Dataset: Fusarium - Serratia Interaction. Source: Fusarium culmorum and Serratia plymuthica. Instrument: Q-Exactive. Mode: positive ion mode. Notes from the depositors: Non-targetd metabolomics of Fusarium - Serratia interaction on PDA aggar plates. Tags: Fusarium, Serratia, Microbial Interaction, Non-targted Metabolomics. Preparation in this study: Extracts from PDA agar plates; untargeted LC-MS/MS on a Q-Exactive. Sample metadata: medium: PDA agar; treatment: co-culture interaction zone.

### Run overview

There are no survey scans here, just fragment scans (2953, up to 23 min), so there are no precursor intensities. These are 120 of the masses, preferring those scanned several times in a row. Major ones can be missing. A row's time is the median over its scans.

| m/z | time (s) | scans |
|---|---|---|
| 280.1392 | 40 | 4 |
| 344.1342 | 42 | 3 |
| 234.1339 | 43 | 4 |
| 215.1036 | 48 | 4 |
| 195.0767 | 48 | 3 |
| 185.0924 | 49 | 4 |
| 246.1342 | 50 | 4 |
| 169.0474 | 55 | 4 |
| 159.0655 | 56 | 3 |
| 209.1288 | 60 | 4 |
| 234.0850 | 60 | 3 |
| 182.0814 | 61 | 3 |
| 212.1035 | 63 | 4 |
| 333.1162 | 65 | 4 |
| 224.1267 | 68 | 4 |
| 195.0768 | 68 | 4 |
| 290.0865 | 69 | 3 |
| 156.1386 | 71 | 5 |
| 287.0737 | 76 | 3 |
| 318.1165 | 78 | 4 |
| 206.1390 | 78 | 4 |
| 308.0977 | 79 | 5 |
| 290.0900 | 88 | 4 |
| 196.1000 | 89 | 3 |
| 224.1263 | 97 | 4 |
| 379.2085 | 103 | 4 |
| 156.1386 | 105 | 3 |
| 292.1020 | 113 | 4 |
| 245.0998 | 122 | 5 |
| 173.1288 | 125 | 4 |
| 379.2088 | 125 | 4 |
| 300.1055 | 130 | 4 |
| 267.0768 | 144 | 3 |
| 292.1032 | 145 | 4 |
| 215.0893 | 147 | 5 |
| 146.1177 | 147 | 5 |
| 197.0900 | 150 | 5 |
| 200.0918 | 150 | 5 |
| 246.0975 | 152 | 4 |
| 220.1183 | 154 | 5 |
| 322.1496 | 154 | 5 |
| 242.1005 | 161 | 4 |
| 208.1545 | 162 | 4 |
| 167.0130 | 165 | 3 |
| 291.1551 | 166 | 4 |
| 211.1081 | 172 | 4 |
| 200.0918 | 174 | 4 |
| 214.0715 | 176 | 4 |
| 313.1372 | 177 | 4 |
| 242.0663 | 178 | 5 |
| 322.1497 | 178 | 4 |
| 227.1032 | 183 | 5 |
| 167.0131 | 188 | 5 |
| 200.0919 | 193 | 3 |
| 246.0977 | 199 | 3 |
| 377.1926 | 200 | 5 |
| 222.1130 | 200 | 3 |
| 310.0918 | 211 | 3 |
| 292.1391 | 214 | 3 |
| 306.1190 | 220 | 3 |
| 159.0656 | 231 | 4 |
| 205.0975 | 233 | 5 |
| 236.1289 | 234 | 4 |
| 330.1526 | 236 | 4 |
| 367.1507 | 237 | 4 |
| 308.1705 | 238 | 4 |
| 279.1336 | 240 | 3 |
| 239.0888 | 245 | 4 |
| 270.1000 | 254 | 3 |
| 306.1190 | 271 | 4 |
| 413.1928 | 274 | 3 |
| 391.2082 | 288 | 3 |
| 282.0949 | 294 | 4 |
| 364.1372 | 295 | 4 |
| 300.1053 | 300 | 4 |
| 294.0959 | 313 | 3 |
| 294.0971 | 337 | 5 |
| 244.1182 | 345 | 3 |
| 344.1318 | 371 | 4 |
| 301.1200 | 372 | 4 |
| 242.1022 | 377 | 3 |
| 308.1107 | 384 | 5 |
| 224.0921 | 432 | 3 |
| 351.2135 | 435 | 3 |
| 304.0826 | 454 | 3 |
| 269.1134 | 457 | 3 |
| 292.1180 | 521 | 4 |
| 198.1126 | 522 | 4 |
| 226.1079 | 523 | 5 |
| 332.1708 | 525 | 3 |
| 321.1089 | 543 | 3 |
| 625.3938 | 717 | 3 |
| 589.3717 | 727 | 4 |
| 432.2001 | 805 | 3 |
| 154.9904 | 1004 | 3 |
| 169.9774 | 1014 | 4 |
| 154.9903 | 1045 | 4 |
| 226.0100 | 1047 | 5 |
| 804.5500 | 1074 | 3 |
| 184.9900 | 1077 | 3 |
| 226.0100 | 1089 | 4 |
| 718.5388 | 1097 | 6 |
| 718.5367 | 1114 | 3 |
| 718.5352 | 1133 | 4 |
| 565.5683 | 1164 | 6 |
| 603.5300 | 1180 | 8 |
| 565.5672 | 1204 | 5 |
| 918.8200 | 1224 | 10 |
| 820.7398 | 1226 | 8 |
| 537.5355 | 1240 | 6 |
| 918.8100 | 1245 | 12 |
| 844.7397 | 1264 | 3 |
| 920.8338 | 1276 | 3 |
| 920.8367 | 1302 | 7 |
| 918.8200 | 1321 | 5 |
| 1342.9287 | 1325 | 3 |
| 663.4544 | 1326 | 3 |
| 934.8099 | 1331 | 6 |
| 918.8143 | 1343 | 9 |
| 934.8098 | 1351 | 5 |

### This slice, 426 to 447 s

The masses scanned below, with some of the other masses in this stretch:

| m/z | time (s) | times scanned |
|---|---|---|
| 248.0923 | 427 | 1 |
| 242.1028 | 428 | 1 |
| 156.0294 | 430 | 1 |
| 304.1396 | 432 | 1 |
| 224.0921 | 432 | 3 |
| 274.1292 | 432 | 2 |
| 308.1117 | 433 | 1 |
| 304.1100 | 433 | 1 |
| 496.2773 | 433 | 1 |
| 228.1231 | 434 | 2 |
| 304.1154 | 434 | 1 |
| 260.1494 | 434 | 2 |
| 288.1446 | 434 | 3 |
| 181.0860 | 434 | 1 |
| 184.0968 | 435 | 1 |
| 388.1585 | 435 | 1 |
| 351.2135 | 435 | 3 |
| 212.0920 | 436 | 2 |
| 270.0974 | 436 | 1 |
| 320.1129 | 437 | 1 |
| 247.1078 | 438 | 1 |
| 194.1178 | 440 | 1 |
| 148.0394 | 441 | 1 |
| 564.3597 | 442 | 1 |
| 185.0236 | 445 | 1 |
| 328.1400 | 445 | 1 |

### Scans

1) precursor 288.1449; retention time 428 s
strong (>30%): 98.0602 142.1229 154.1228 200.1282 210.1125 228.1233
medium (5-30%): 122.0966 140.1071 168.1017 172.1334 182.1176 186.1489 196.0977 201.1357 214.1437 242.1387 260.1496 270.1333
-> Ion formula C13H22NO6+; adduct and structure open. Estimated probability 1.00.
Peaks:
98.0602 C5H8NO+
122.0966 C8H12N+
140.1071 C8H14NO+
142.1229 C8H16NO+
154.1228 C9H16NO+
168.1017 C9H14NO2+
172.1334 C9H18NO2+
182.1176 C10H16NO2+
186.1489 C10H20NO2+
196.0977 C10H14NO3+ (C3H8O3 lost)
200.1282 C10H18NO3+ (C3H4O3 lost)
210.1125 C11H16NO3+ (C2H6O3 lost)
214.1437 C11H20NO3+ (C2H2O3 lost)
228.1233 C11H18NO4+ (C2H4O2 lost)
242.1387 C12H20NO4+ (CH2O2 lost)
260.1496 C12H22NO5+ (CO lost)
270.1333 C13H20NO5+ (H2O lost)

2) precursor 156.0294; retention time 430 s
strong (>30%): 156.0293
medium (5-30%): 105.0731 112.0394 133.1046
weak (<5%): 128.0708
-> Tentative composition C6H6NO4+.

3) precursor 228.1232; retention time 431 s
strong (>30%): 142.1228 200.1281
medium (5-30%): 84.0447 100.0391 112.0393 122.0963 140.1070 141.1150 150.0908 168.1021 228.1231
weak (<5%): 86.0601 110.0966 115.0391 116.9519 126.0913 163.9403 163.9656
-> Ion formula C11H18NO4+; adduct and structure open. Estimated probability 1.00.
Peaks:
84.0447 C4H6NO+
100.0391 C4H6NO2+
110.0966 C7H12N+
112.0393 C5H6NO2+
122.0963 C8H12N+
126.0913 C7H12NO+
140.1070 C8H14NO+ (C3H4O3 lost)
142.1228 C8H16NO+ (C3H2O3 lost)
150.0908 C9H12NO+ (C2H6O3 lost)
168.1021 C9H14NO2+ (C2H4O2 lost)
200.1281 C10H18NO3+ (CO lost)
228.1231 C11H18NO4+ precursor

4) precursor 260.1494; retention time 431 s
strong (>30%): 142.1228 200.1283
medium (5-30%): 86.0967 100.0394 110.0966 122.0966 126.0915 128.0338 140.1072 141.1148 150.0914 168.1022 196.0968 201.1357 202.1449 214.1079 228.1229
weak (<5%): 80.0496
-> C12H22NO5+; most likely C12H21NO5 as [M+H]+. No structure assigned. Estimated probability 0.90.
Peaks:
80.0496 C5H6N+
86.0967 C5H12N+
100.0394 C4H6NO2+
110.0966 C7H12N+
122.0966 C8H12N+
126.0915 C7H12NO+
128.0338 C5H6NO3+
140.1072 C8H14NO+
142.1228 C8H16NO+
150.0914 C9H12NO+
168.1022 C9H14NO2+ (C3H8O3 lost)
196.0968 C10H14NO3+
200.1283 C10H18NO3+ (C2H4O2 lost)
202.1449 C10H20NO3+ (C2H2O2 lost)
214.1079 C10H16NO4+ (C2H6O lost)
228.1229 C11H18NO4+ (CH4O lost)

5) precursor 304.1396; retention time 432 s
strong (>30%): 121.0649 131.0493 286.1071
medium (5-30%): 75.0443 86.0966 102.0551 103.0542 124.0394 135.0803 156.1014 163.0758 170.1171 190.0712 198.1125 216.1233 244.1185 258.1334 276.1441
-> Tentative composition C13H22NO7+. Estimated probability 0.63.
Peaks:
75.0443 C3H7O2+
86.0966 C5H12N+
102.0551 C4H8NO2+
103.0542 C8H7+
121.0649 C8H9O+
124.0394 C6H6NO2+
131.0493 C9H7O+
135.0803 C9H11O+
156.1014 C8H14NO2+
163.0758 C10H11O2+
170.1171 C9H16NO2+
190.0712 C7H12NO5+
198.1125 C10H16NO3+
216.1233 C10H18NO4+ (C3H4O3 lost)
244.1185 C11H18NO5+ (C2H4O2 lost)
258.1334 C12H20NO5+ (CH2O2 lost)
276.1441 C12H22NO6+ (CO lost)

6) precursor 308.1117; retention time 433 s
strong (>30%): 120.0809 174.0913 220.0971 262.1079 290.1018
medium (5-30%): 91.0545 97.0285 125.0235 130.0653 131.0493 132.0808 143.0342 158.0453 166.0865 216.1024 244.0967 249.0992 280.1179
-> C15H18NO6+; most likely C15H17NO6 as [M+H]+. No structure assigned. Estimated probability 0.79. Likely class: Carboxylic acids and derivatives.
Peaks:
91.0545 C7H7+
97.0285 C5H5O2+
120.0809 C8H10N+
125.0235 C6H5O3+
130.0653 C9H8N+
131.0493 C9H7O+
132.0808 C9H10N+
143.0342 C6H7O4+
158.0453 C6H8NO4+
166.0865 C9H12NO2+
174.0913 C11H12NO+
216.1024 C13H14NO2+ (C2H4O4 lost)
220.0971 C12H14NO3+ (C3H4O3 lost)
244.0967 C14H14NO3+ (CH2O2 + H2O lost)
249.0992 C13H15NO4+•
262.1079 C14H16NO4+ (CH2O2 lost)
280.1179 C14H18NO5+ (CO lost)
290.1018 C15H16NO5+ (H2O lost)

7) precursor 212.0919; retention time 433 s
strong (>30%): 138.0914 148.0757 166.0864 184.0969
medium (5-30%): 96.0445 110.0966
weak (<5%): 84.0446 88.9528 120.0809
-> Ion formula C10H14NO4+; adduct and structure open. Estimated probability 1.00. Likely class: Carboxylic acids and derivatives.
Peaks:
96.0445 C5H6NO+
110.0966 C7H12N+
120.0809 C8H10N+ (C2H4O4 lost)
138.0914 C8H12NO+ (C2H2O3 lost)
148.0757 C9H10NO+ (CH2O2 + H2O lost)
166.0864 C9H12NO2+ (CH2O2 lost)
184.0969 C9H14NO3+ (CO lost)

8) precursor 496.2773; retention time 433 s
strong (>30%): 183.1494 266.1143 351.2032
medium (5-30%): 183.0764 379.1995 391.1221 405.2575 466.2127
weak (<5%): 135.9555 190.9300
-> C23H38N5O7+; most likely C23H37N5O7 as [M+H]+. No structure assigned. Estimated probability 0.95.
Peaks:
183.0764 C8H11N2O3+
183.1494 C10H19N2O+
266.1143 C12H16N3O4+
351.2032 C17H27N4O4+
Structure candidates for C23H37N5O7 [M+H]+, most likely first:
CCC(C)C(NC(=O)C1CCCN1C(=O)CNC(=O)C1CCC(=O)N1)C(=O)NC(C(=O)O)C(C)C (in silico) 0.15
CC(C)CC(NC(=O)C1CCCN1C(=O)CNC(=O)C1CCC(=O)N1)C(=O)NC(C(=O)O)C(C)C (in silico) 0.04
not listed 0.81

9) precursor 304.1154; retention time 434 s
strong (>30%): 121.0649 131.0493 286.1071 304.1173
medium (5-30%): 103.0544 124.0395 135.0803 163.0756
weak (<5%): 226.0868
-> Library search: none. Ranked ion formulas (unconfirmed): C9H23NO8P+ 0.39; C14H19NNaO5+ 0.21. By mass alone: 103.0544 C8H7+.

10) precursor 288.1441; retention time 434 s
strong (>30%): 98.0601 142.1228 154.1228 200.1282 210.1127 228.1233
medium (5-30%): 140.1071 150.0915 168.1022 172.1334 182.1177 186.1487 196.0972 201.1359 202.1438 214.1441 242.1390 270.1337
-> Ion formula C13H22NO6+; adduct and structure open. Estimated probability 1.00. Likely class: Carboxylic acids and derivatives.
Peaks:
98.0601 C5H8NO+
140.1071 C8H14NO+
142.1228 C8H16NO+
150.0915 C9H12NO+
154.1228 C9H16NO+
168.1022 C9H14NO2+
172.1334 C9H18NO2+
182.1177 C10H16NO2+
186.1487 C10H20NO2+
196.0972 C10H14NO3+ (C3H8O3 lost)
200.1282 C10H18NO3+ (C3H4O3 lost)
202.1438 C10H20NO3+ (C3H2O3 lost)
210.1127 C11H16NO3+ (C2H6O3 lost)
214.1441 C11H20NO3+ (C2H2O3 lost)
228.1233 C11H18NO4+ (C2H4O2 lost)
242.1390 C12H20NO4+ (CH2O2 lost)
270.1337 C13H20NO5+ (H2O lost)

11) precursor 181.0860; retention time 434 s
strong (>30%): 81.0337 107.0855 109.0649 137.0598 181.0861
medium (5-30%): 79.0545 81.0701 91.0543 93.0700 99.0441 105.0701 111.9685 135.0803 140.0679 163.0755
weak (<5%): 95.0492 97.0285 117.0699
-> Ion formula C10H13O3+; adduct and structure open. Estimated probability 1.00.
Peaks:
79.0545 C6H7+
81.0337 C5H5O+
81.0701 C6H9+
91.0543 C7H7+ (C3H6O3 lost)
93.0700 C7H9+ (C3H4O3 lost)
95.0492 C6H7O+ (C4H6O2 lost)
99.0441 C5H7O2+ (C5H6O lost)
105.0701 C8H9+ (C2H4O3 lost)
107.0855 C8H11+ (C2H2O3 lost)
109.0649 C7H9O+ (C3H4O2 lost)
117.0699 C9H9+ (CH2O2 + H2O lost)
135.0803 C9H11O+ (CH2O2 lost)
137.0598 C8H9O2+ (C2H4O lost)
163.0755 C10H11O2+ (H2O lost)
181.0861 C10H13O3+ precursor

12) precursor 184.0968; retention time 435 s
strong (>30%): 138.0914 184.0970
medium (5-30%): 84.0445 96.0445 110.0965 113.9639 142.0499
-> Ion formula C9H14NO3+; adduct and structure open. Estimated probability 1.00.
Peaks:
84.0445 C4H6NO+
96.0445 C5H6NO+ (C4H8O2 lost)
110.0965 C7H12N+ (C2H2O3 lost)
138.0914 C8H12NO+ (CH2O2 lost)
142.0499 C6H8NO3+ (C3H6 lost)
184.0970 C9H14NO3+ precursor

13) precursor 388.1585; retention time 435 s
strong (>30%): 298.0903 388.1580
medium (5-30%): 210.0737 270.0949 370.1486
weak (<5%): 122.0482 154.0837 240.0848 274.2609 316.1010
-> Best formula C15H27NO9 as [M+Na]+; not identified further.
Peaks:
154.0837 C6H13NNaO2+
210.0737 C8H13NNaO4+
240.0848 C9H15NNaO5+
270.0949 C10H17NNaO6+
298.0903 C11H17NNaO7+ (C4H10O2 lost)
316.1010 C11H19NNaO8+ (C4H8O lost)
370.1486 C15H25NNaO8+ (H2O lost)
388.1580 C15H27NNaO9+ precursor

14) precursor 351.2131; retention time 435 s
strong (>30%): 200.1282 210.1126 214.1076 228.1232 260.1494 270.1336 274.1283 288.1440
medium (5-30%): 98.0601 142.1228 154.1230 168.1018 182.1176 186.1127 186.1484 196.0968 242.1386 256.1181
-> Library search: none. No confident formula. Precursor loses C3H9NO2 to 260.1494. By mass alone: 154.1230 C9H16NO+.

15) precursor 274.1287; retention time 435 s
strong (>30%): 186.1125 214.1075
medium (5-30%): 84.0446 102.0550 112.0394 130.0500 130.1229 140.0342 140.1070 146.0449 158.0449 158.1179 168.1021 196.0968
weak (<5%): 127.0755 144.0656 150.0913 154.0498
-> Ion formula C12H20NO6+; adduct and structure open. Estimated probability 1.00.
Peaks:
84.0446 C4H6NO+
102.0550 C4H8NO2+
112.0394 C5H6NO2+
130.0500 C5H8NO3+
130.1229 C7H16NO+
140.0342 C6H6NO3+
140.1070 C8H14NO+
144.0656 C6H10NO3+
146.0449 C5H8NO4+
150.0913 C9H12NO+
154.0498 C7H8NO3+
158.0449 C6H8NO4+
158.1179 C8H16NO2+
168.1021 C9H14NO2+
186.1125 C9H16NO3+ (C3H4O3 lost)
196.0968 C10H14NO3+ (C2H6O3 lost)
214.1075 C10H16NO4+ (C2H4O2 lost)

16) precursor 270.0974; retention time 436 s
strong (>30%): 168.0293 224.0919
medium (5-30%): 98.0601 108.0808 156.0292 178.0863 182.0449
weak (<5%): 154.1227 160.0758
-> Ion formula C12H16NO6+; adduct and structure open. Estimated probability 1.00.
Peaks:
98.0601 C5H8NO+
108.0808 C7H10N+
156.0292 C6H6NO4+
168.0293 C7H6NO4+
178.0863 C10H12NO2+ (C2H4O4 lost)
182.0449 C8H8NO4+ (C4H8O2 lost)
224.0919 C11H14NO4+ (CH2O2 lost)

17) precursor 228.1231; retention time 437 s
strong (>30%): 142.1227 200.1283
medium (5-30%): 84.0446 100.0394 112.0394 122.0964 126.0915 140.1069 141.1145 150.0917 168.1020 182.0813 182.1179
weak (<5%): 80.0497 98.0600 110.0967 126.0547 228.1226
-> Ion formula C11H18NO4+; adduct and structure open. Estimated probability 1.00.
Peaks:
84.0446 C4H6NO+
98.0600 C5H8NO+
100.0394 C4H6NO2+
112.0394 C5H6NO2+
122.0964 C8H12N+
126.0915 C7H12NO+
140.1069 C8H14NO+ (C3H4O3 lost)
142.1227 C8H16NO+ (C3H2O3 lost)
150.0917 C9H12NO+ (C2H6O3 lost)
168.1020 C9H14NO2+ (C2H4O2 lost)
182.0813 C9H12NO3+ (C2H6O lost)
182.1179 C10H16NO2+ (CH2O2 lost)
200.1283 C10H18NO3+ (CO lost)
228.1226 C11H18NO4+ precursor

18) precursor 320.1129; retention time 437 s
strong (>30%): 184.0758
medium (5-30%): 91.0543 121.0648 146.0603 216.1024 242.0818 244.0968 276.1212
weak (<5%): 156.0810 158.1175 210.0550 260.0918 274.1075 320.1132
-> C16H18NO6+ fits the precursor's mass; [M+H]+ of C16H17NO6. Structure not assigned.
Peaks:
91.0543 C7H7+
121.0648 C8H9O+
146.0603 C9H8NO+
184.0758 C12H10NO+
216.1024 C13H14NO2+
242.0818 C14H12NO3+ (C2H6O3 lost)
244.0968 C14H14NO3+ (C2H4O3 lost)
320.1132 C16H18NO6+ precursor

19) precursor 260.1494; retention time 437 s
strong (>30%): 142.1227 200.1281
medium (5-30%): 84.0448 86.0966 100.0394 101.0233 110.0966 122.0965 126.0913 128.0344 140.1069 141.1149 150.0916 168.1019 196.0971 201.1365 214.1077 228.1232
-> Ion formula C12H22NO5+; adduct and structure open. Estimated probability 0.99. Likely class: Carboxylic acids and derivatives.
Peaks:
84.0448 C4H6NO+
86.0966 C5H12N+
100.0394 C4H6NO2+
101.0233 C4H5O3+
110.0966 C7H12N+
122.0965 C8H12N+
126.0913 C7H12NO+
128.0344 C5H6NO3+
140.1069 C8H14NO+
142.1227 C8H16NO+
150.0916 C9H12NO+
168.1019 C9H14NO2+ (C3H8O3 lost)
196.0971 C10H14NO3+
200.1281 C10H18NO3+ (C2H4O2 lost)
214.1077 C10H16NO4+ (C2H6O lost)
228.1232 C11H18NO4+ (CH4O lost)

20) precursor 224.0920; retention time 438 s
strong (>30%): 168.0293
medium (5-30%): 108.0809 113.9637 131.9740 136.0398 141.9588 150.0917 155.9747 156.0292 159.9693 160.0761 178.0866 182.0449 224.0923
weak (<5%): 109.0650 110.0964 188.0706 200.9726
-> Ion formula C11H14NO4+; adduct and structure open. Estimated probability 0.99.
Peaks:
108.0809 C7H10N+
109.0650 C7H9O+
136.0398 C7H6NO2+ (C4H8O2 lost)
150.0917 C9H12NO+ (C2H2O3 lost)
156.0292 C6H6NO4+ (C5H8 lost)
160.0761 C10H10NO+ (CH2O2 + H2O lost)
168.0293 C7H6NO4+ (C4H8 lost)
178.0866 C10H12NO2+ (CH2O2 lost)
182.0449 C8H8NO4+ (C3H6 lost)
224.0923 C11H14NO4+ precursor

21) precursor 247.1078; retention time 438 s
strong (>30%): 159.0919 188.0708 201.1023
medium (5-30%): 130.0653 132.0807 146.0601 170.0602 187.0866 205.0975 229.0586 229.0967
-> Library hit: N-Acetyltryptophan; C13H14N2O3; [M+H]+; c1cccc2c(CC(NC(C)=O)C(=O)O)c[nH]c12.
Peaks:
130.0653 C9H8N+ indolylmethyl (quinolinium)
132.0807 C9H10N+ (*Cc1c[nH]c2ccccc12)
146.0601 C9H8NO+
159.0919 C10H11N2+ tryptophan immonium
170.0602 C11H8NO+ (C2H7NO2 lost)
187.0866 C11H11N2O+ (C2H4O2 lost)
188.0708 C11H10NO2+ (*C(Cc1c[nH]c2ccccc12)C(=O)O)
201.1023 C12H13N2O+ (CH2O2 lost)
205.0975 C11H13N2O2+ (C2H2O lost)
229.0967 C13H13N2O2+ (H2O lost)

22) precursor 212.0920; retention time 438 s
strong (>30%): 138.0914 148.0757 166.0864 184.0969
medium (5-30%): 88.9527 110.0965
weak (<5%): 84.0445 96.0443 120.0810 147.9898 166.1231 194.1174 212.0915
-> Ion formula C10H14NO4+; adduct and structure open. Estimated probability 1.00.
Peaks:
96.0443 C5H6NO+
110.0965 C7H12N+
120.0810 C8H10N+ (C2H4O4 lost)
138.0914 C8H12NO+ (C2H2O3 lost)
148.0757 C9H10NO+ (CH2O2 + H2O lost)
166.0864 C9H12NO2+ (CH2O2 lost)
184.0969 C9H14NO3+ (CO lost)
212.0915 C10H14NO4+ precursor

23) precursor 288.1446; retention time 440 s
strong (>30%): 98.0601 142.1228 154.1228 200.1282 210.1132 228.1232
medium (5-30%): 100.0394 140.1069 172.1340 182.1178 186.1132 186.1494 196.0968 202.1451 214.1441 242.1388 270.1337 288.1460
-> Ion formula C13H22NO6+; adduct and structure open. Estimated probability 1.00. Likely class: Carboxylic acids and derivatives.
Peaks:
98.0601 C5H8NO+
100.0394 C4H6NO2+
140.1069 C8H14NO+
142.1228 C8H16NO+
154.1228 C9H16NO+
172.1340 C9H18NO2+
182.1178 C10H16NO2+
186.1132 C9H16NO3+
186.1494 C10H20NO2+
196.0968 C10H14NO3+ (C3H8O3 lost)
200.1282 C10H18NO3+ (C3H4O3 lost)
202.1451 C10H20NO3+ (C3H2O3 lost)
210.1132 C11H16NO3+ (C2H6O3 lost)
214.1441 C11H20NO3+ (C2H2O3 lost)
228.1232 C11H18NO4+ (C2H4O2 lost)
242.1388 C12H20NO4+ (CH2O2 lost)
270.1337 C13H20NO5+ (H2O lost)
288.1460 C13H22NO6+ precursor

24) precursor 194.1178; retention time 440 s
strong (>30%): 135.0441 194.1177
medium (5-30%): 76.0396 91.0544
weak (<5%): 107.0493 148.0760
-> Ion formula C11H16NO2+; adduct and structure open. Estimated probability 1.00.
Peaks:
76.0396 C2H6NO2+
91.0544 C7H7+
107.0493 C7H7O+ (C4H9NO lost)
135.0441 C8H7O2+ (C3H9N lost)
148.0760 C9H10NO+ (C2H6O lost)
194.1177 C11H16NO2+ precursor

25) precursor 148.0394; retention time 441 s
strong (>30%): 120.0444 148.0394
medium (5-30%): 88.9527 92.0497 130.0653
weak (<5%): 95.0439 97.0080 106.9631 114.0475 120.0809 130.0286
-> C8H6NO2+; most likely C8H5NO2 as [M+H]+. No structure assigned. Estimated probability 0.95.
Peaks:
92.0497 C6H6N+ (C2O2 lost)
120.0444 C7H6NO+ (CO lost)
148.0394 C8H6NO2+ precursor
Structure candidates for C8H5NO2 [M+H]+, most likely first:
Isatin, O=C1C(O)=Nc2ccccc21 0.38
not listed 0.62

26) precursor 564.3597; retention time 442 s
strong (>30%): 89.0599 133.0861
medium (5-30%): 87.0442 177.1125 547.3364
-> [M+NH4]+ of dodecaethylene glycol (C24H50O13); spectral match. OCCOCCOCCOCCOCCOCCOCCOCCOCCOCCOCCOCCO.
Peaks:
87.0442 C4H7O2+
89.0599 C4H9O2+ (*CCOCCO)
133.0861 C6H13O3+ (*CCOCCOCCO)
177.1125 C8H17O4+ (*CCOCCOCCOCCO)
547.3364 C24H51O13+ (NH3 lost)

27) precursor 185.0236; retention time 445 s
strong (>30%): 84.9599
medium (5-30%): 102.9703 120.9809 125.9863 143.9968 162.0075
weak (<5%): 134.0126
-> Likely calcium adduct ion: CaC5H9N2O3+. Estimated probability 0.93.

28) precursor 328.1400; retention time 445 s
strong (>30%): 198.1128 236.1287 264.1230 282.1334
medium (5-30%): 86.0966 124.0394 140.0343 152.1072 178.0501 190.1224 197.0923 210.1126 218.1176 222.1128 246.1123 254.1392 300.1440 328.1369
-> C15H22NO7+; most likely C15H21NO7 as [M+H]+. No structure assigned. Estimated probability 0.71.
Peaks:
86.0966 C5H12N+
124.0394 C6H6NO2+
140.0343 C6H6NO3+
152.1072 C9H14NO+
178.0501 C9H8NO3+
190.1224 C12H16NO+
198.1128 C10H16NO3+
210.1126 C11H16NO3+
218.1176 C13H16NO2+
222.1128 C12H16NO3+
236.1287 C13H18NO3+ (C2H4O4 lost)
246.1123 C14H16NO3+
254.1392 C13H20NO4+ (C2H2O3 lost)
264.1230 C14H18NO4+ (CH2O2 + H2O lost)
282.1334 C14H20NO5+ (CH2O2 lost)
300.1440 C14H22NO6+ (CO lost)
328.1369 C15H22NO7+ precursor

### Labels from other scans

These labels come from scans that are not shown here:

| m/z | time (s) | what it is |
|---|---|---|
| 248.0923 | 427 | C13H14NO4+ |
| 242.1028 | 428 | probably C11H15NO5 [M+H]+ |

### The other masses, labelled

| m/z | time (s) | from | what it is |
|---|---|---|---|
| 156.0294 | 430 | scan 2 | tentatively C6H6NO4+ |
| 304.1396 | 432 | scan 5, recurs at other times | tentatively C13H22NO7+ (perhaps background, or a peak's tail) |
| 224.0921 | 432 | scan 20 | C11H14NO4+ |
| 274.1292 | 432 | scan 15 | C12H20NO6+ |
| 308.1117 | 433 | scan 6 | probably C15H17NO6 [M+H]+ |
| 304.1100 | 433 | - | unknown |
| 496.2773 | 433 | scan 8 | probably C23H37N5O7 [M+H]+ |
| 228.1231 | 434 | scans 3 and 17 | C11H18NO4+ |
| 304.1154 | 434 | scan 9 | unknown |
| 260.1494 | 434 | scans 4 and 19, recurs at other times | probably C12H21NO5 [M+H]+ (perhaps background, or a peak's tail) |
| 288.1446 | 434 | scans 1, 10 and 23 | C13H22NO6+ |
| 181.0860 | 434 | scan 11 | C10H13O3+ |
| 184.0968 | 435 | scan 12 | C9H14NO3+ |
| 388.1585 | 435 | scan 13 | probably C15H27NO9 [M+Na]+ |
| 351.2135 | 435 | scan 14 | unknown |
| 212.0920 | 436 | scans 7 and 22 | C10H14NO4+ |
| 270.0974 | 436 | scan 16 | C12H16NO6+ |
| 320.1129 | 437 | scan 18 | probably C16H17NO6 [M+H]+ |
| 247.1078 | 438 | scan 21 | putatively N-Acetyltryptophan, C13H14N2O3 [M+H]+ |
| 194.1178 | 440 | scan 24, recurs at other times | C11H16NO2+ (perhaps background, or a peak's tail) |
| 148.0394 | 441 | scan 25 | probably C8H5NO2 [M+H]+ |
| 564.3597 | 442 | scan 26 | putatively dodecaethylene glycol, C24H50O13 [M+NH4]+, usually a lab contaminant |
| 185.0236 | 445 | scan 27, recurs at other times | probably a calcium adduct ion (perhaps background, or a peak's tail) |
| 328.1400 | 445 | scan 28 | probably C15H21NO7 [M+H]+ |